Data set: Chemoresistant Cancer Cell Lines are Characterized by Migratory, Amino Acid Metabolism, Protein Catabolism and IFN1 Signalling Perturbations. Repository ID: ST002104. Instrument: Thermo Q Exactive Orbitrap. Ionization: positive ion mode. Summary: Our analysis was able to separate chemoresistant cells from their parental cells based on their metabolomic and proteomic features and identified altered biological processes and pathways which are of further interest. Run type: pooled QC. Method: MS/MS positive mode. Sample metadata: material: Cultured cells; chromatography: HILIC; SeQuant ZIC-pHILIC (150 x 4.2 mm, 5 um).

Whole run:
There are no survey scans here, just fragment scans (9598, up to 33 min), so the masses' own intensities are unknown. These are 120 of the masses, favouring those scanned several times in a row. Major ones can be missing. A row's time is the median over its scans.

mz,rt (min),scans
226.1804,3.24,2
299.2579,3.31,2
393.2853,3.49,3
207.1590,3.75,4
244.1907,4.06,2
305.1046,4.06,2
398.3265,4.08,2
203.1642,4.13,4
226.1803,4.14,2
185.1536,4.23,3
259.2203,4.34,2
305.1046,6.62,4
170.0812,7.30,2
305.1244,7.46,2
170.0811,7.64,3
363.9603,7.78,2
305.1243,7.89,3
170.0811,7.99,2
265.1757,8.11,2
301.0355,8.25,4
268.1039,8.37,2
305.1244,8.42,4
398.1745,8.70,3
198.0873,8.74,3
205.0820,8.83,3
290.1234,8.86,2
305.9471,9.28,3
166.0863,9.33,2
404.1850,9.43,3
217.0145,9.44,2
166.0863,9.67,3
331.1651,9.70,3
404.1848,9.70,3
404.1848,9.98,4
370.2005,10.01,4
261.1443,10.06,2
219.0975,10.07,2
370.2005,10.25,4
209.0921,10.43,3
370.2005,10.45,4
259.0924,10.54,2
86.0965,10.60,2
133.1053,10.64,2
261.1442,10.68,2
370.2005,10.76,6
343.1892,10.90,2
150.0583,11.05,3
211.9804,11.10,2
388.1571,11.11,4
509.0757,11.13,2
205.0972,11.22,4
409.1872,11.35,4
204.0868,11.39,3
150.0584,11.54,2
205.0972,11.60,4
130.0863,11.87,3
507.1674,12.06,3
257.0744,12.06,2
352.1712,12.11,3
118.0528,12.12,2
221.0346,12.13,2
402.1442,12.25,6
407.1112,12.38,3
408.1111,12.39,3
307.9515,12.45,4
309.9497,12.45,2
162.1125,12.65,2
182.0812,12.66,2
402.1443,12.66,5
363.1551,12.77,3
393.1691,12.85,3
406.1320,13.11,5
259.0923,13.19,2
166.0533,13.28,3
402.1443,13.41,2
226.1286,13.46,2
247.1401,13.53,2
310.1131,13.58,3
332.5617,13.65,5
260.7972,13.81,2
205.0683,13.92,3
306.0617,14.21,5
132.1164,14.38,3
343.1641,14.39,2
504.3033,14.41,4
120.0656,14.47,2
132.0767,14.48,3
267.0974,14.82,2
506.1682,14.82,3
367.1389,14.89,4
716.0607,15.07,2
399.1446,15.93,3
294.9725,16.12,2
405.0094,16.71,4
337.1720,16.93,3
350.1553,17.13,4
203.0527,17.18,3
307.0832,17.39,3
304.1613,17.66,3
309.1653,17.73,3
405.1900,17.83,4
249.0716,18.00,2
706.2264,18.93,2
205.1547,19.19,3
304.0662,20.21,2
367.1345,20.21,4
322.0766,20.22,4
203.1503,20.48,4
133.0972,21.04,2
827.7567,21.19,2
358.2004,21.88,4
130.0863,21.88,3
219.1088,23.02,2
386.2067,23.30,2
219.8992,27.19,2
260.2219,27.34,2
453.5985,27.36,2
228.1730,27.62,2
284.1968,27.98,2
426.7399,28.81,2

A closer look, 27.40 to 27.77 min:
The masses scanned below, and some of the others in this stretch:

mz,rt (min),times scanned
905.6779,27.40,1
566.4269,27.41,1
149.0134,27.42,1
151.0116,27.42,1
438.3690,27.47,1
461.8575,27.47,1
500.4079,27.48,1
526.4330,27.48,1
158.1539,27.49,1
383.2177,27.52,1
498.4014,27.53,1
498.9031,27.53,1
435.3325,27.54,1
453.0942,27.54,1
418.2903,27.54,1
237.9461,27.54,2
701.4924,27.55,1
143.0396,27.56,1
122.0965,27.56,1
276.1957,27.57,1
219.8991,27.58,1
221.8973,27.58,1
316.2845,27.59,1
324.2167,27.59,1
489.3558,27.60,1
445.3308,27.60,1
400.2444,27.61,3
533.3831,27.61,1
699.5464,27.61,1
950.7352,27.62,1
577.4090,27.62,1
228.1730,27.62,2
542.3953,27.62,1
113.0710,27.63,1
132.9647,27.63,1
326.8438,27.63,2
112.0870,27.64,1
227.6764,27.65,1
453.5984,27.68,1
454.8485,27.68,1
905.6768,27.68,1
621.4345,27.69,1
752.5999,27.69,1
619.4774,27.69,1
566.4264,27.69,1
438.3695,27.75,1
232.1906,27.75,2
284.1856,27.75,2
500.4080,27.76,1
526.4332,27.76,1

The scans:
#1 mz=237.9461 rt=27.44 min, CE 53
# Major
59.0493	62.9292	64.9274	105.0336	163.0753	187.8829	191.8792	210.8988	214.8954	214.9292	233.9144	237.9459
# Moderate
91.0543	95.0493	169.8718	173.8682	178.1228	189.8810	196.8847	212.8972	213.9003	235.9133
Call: Likely inorganic or metal-containing ion. The spectrum may be mixed.

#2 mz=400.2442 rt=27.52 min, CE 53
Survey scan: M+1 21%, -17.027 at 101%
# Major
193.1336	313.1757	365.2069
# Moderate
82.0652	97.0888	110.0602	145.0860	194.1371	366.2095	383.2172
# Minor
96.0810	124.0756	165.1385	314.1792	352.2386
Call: Likely formula C19H30N2O6 ([M+NH4]+, ion C19H34N3O6+).
Assigned peaks: m/z 82.0652 C5H8N+; m/z 96.0810 C6H10N+; m/z 110.0602 C6H8NO+; m/z 124.0756 C7H10NO+; m/z 145.0860 C7H13O3+; m/z 165.1385 C10H17N2+; m/z 193.1336 C11H17N2O+; m/z 313.1757 C15H25N2O5+ (C4H9NO lost); m/z 365.2069 C19H29N2O5+ (H2O + NH3 lost); m/z 383.2172 C19H31N2O6+ (NH3 lost)

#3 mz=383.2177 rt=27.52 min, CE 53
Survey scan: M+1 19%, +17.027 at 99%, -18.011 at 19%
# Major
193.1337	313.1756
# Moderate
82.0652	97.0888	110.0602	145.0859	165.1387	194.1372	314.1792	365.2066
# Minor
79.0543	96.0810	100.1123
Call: Ion formula probably C19H31N2O6+. This ion alone may not settle the call.
Assigned peaks: m/z 79.0543 C6H7+; m/z 82.0652 C5H8N+; m/z 96.0810 C6H10N+; m/z 100.1123 C6H14N+; m/z 110.0602 C6H8NO+; m/z 145.0859 C7H13O3+; m/z 165.1387 C10H17N2+; m/z 193.1337 C11H17N2O+; m/z 313.1756 C15H25N2O5+ (C4H6O lost); m/z 365.2066 C19H29N2O5+ (H2O lost)

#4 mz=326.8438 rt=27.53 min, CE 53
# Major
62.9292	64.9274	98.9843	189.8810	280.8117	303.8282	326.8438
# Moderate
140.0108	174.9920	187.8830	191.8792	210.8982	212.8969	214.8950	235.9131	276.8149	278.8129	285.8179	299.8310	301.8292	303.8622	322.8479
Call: Likely inorganic or metal-containing ion. The spectrum may be mixed.

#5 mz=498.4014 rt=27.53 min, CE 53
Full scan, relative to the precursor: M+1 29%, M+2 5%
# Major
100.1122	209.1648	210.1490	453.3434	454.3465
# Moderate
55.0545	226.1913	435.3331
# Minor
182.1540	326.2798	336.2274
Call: Precursor loses C2H7N to 453.3434. Small ions: 100.1122 C6H14N+, 55.0545 C4H7+.

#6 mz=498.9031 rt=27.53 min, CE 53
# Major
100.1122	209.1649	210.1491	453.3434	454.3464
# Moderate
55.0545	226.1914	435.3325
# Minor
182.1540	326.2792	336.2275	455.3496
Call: Small ions: 100.1122 C6H14N+, 55.0545 C4H7+. The spectrum may be mixed.

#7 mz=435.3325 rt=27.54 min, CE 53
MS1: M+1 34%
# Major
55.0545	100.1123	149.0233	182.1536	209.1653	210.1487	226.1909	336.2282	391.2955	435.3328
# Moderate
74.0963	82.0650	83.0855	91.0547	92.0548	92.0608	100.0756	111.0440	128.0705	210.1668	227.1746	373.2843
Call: Tentative formulas, best first: C24H43N4O3+, score 0.81. If right, neutral C24H42N4O3, [M+H]+. Assuming C24H43N4O3+: assigned ions: 391.2955 C23H39N2O3+, 373.2843 C23H37N2O2+, 336.2282 C18H30N3O3+, 226.1909 C12H24N3O+, 210.1487 C12H20NO2+, 209.1653 C12H21N2O+, 182.1536 C11H20NO+, 149.0233 C8H5O3+, 128.0705 C6H10NO2+, 111.0440 C6H7O2+, 100.1123 C6H14N+, 100.0756 C5H10NO+, 91.0547 C7H7+, 83.0855 C6H11+, 82.0650 C5H8N+, 74.0963 C4H12N+, 55.0545 C4H7+.

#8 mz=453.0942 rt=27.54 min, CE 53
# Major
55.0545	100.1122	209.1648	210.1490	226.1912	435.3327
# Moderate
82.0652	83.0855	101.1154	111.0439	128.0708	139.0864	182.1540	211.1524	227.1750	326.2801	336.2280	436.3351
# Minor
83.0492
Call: Small ions: 139.0864 C7H11N2O+, 128.0708 C6H10NO2+, 111.0439 C6H7O2+, 100.1122 C6H14N+, 83.0855 C6H11+, 82.0652 C5H8N+, 55.0545 C4H7+. The spectrum may be mixed.

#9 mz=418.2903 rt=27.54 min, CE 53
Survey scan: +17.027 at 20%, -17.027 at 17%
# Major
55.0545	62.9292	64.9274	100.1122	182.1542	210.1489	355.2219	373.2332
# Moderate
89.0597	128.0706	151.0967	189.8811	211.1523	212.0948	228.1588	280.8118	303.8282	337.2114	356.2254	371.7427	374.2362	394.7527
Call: Precursor loses C2H7N to 373.2332. Small ions: 151.0967 C6H15O4+, 128.0706 C6H10NO2+, 100.1122 C6H14N+, 89.0597 C4H9O2+, 55.0545 C4H7+.

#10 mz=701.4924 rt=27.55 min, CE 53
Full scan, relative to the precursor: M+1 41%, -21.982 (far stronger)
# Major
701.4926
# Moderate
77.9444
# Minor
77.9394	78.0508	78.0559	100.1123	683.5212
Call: Ion formula probably C36H66N6NaO6+. This ion alone may not settle the call.

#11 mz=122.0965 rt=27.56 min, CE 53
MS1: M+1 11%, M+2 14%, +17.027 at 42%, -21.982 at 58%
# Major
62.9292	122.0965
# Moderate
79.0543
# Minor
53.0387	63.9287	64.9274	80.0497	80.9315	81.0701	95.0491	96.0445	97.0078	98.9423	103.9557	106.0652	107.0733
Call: Likely formula C8H11N ([M+H]+, ion C8H12N+).

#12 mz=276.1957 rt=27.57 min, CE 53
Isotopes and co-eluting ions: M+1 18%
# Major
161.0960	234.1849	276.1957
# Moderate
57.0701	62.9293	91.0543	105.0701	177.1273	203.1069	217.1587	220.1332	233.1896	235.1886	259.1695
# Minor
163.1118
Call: Likely formula C17H25NO2 ([M+H]+, ion C17H26NO2+).
Assigned peaks: m/z 57.0701 C4H9+; m/z 91.0543 C7H7+; m/z 105.0701 C8H9+; m/z 161.0960 C11H13O+; m/z 163.1118 C11H15O+; m/z 177.1273 C12H17O+ (C5H9NO lost); m/z 203.1069 C13H15O2+ (C4H11N lost); m/z 217.1587 C15H21O+ (C2H5NO lost); m/z 220.1332 C13H18NO2+ (C4H8 lost); m/z 233.1896 C16H25O+ (HNCO lost); m/z 234.1849 C15H24NO+ (C2H2O lost); m/z 259.1695 C17H23O2+ (NH3 lost); m/z 276.1957 precursor

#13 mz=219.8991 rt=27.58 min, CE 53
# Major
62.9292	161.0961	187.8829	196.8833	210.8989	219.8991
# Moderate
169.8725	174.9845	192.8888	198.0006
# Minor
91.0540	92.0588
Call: Likely inorganic or metal-containing ion.

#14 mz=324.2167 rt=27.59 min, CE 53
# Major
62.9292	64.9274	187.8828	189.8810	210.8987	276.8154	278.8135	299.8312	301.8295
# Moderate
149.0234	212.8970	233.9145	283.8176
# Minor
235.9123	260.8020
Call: Ion formula probably C18H30NO4+. Much of the strong signal is not assigned to this ion. The spectrum may be mixed.

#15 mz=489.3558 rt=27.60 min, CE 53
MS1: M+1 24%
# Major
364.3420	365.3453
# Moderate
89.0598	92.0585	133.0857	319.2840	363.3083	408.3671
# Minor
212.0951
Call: Small ions: 133.0857 C6H13O3+, 89.0598 C4H9O2+.

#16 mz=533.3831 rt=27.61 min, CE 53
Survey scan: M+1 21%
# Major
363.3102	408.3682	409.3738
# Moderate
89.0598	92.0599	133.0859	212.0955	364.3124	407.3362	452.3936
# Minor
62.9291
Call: Small ions: 133.0859 C6H13O3+, 89.0598 C4H9O2+.

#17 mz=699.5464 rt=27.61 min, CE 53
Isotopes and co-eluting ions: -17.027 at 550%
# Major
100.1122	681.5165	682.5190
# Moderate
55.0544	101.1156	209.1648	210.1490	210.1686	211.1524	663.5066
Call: Small ions: 100.1122 C6H14N+, 55.0544 C4H7+.

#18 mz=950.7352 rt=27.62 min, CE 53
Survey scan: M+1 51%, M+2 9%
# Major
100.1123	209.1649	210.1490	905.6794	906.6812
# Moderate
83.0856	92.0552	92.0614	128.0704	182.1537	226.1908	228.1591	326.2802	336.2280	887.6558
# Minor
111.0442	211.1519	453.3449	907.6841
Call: Precursor loses C2H7N to 905.6794. Small ions: 128.0704 C6H10NO2+, 100.1123 C6H14N+, 83.0856 C6H11+.

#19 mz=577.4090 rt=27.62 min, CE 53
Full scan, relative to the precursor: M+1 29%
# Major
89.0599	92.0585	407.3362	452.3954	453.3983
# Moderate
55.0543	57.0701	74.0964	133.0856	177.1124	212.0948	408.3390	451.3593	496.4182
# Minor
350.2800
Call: Small ions: 133.0856 C6H13O3+, 89.0599 C4H9O2+, 74.0964 C4H12N+, 57.0701 C4H9+, 55.0543 C4H7+.

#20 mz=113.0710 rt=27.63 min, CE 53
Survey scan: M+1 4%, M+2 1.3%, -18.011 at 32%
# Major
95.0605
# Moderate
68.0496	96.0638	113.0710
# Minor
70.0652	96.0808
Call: Likely formula C5H8N2O ([M+H]+, ion C5H9N2O+). Class: Azoles.
Assigned peaks: m/z 68.0496 C4H6N+ (CH3NO lost); m/z 70.0652 C4H8N+ (HNCO lost); m/z 95.0605 C5H7N2+ (H2O lost); m/z 113.0710 precursor
Candidates for C5H8N2O [M+H]+, with the chance of each: OCCc1c[nH]cn1: 25%; something else: 75%

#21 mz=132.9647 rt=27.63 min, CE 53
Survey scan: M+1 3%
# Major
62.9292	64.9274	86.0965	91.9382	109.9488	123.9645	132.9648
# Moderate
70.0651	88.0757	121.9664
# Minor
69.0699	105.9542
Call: No annotation.

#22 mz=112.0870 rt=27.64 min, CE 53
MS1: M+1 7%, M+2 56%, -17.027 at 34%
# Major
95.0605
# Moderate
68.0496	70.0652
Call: Likely formula C5H9N3 ([M+H]+, ion C5H10N3+).
Assigned peaks: m/z 68.0496 C4H6N+ (CH4N2 lost); m/z 70.0652 C4H8N+ (CH2N2 lost); m/z 95.0605 C5H7N2+ (NH3 lost)
Candidates for C5H9N3 [M+H]+, with the chance of each: Histamine, NCCc1c[nH]cn1: 41%; something else: 59%

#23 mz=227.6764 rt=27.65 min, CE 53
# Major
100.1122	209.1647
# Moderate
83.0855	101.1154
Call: No confident match or formula. The spectrum may be mixed.

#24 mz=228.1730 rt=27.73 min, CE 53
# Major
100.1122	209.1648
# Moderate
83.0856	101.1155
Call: Small ions: 100.1122 C6H14N+, 83.0856 C6H11+. The spectrum may be mixed.

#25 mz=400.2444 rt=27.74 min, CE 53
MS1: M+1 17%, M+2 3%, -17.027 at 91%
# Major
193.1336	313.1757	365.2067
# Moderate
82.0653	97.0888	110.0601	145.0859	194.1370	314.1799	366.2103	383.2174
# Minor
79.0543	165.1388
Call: Likely formula C19H30N2O6 ([M+NH4]+, ion C19H34N3O6+).
Assigned peaks: m/z 79.0543 C6H7+; m/z 82.0653 C5H8N+; m/z 110.0601 C6H8NO+; m/z 145.0859 C7H13O3+; m/z 165.1388 C10H17N2+; m/z 193.1336 C11H17N2O+; m/z 313.1757 C15H25N2O5+ (C4H9NO lost); m/z 365.2067 C19H29N2O5+ (H2O + NH3 lost); m/z 383.2174 C19H31N2O6+ (NH3 lost)

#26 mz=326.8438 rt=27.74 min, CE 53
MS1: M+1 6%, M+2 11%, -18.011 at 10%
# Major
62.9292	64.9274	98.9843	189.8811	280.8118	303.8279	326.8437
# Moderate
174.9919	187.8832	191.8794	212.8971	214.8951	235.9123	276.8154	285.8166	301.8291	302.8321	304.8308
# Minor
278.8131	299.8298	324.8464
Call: Likely inorganic or metal-containing ion.

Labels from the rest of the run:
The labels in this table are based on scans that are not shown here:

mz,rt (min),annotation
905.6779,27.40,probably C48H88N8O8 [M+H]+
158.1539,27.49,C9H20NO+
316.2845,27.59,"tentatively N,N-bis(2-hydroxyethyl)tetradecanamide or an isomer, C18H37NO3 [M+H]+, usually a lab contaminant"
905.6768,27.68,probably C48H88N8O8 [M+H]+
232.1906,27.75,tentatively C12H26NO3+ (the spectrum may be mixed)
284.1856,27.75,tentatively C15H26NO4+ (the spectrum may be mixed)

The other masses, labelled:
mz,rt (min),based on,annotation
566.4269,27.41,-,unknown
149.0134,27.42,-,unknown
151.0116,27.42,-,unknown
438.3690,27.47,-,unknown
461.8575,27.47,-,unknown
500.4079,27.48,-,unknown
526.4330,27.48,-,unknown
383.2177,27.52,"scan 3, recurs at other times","tentatively C19H31N2O6+ (perhaps background, or a peak's tail)"
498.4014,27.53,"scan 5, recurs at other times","unknown (perhaps background, or a peak's tail)"
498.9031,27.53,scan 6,unknown
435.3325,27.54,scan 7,unknown
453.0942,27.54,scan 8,unknown
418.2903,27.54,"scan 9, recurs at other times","unknown (perhaps background, or a peak's tail)"
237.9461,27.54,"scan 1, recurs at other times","probably an inorganic or metal-containing ion (perhaps background, or a peak's tail)"
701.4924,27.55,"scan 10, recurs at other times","tentatively C36H66N6NaO6+ (perhaps background, or a peak's tail)"
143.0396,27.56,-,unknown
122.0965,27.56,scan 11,probably C8H11N [M+H]+
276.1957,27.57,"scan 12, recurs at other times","probably C17H25NO2 [M+H]+ (perhaps background, or a peak's tail)"
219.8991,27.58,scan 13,probably an inorganic or metal-containing ion
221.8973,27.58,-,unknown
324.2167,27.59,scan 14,tentatively C18H30NO4+ (the spectrum may be mixed)
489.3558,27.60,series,"likely a PEG-type polymer or detergent, one of a series with steps of C2H4O"
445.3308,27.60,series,"likely a PEG-type polymer or detergent, one of a series with steps of C2H4O"
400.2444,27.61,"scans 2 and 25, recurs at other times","probably C19H30N2O6 [M+NH4]+ (perhaps background, or a peak's tail)"
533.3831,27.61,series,"likely a PEG-type polymer or detergent, one of a series with steps of C2H4O"
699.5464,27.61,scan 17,unknown
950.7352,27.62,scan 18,unknown
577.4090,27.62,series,"likely a PEG-type polymer or detergent, one of a series with steps of C2H4O"
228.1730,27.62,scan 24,unknown
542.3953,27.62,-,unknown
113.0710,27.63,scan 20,probably C5H8N2O [M+H]+
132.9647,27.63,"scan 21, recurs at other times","unknown (perhaps background, or a peak's tail)"
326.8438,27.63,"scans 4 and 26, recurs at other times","probably an inorganic or metal-containing ion (perhaps background, or a peak's tail)"
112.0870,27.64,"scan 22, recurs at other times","probably C5H9N3 [M+H]+ (perhaps background, or a peak's tail)"
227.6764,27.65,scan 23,unknown
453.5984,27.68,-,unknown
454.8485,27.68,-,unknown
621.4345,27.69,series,"likely a PEG-type polymer or detergent, one of a series with steps of C2H4O"
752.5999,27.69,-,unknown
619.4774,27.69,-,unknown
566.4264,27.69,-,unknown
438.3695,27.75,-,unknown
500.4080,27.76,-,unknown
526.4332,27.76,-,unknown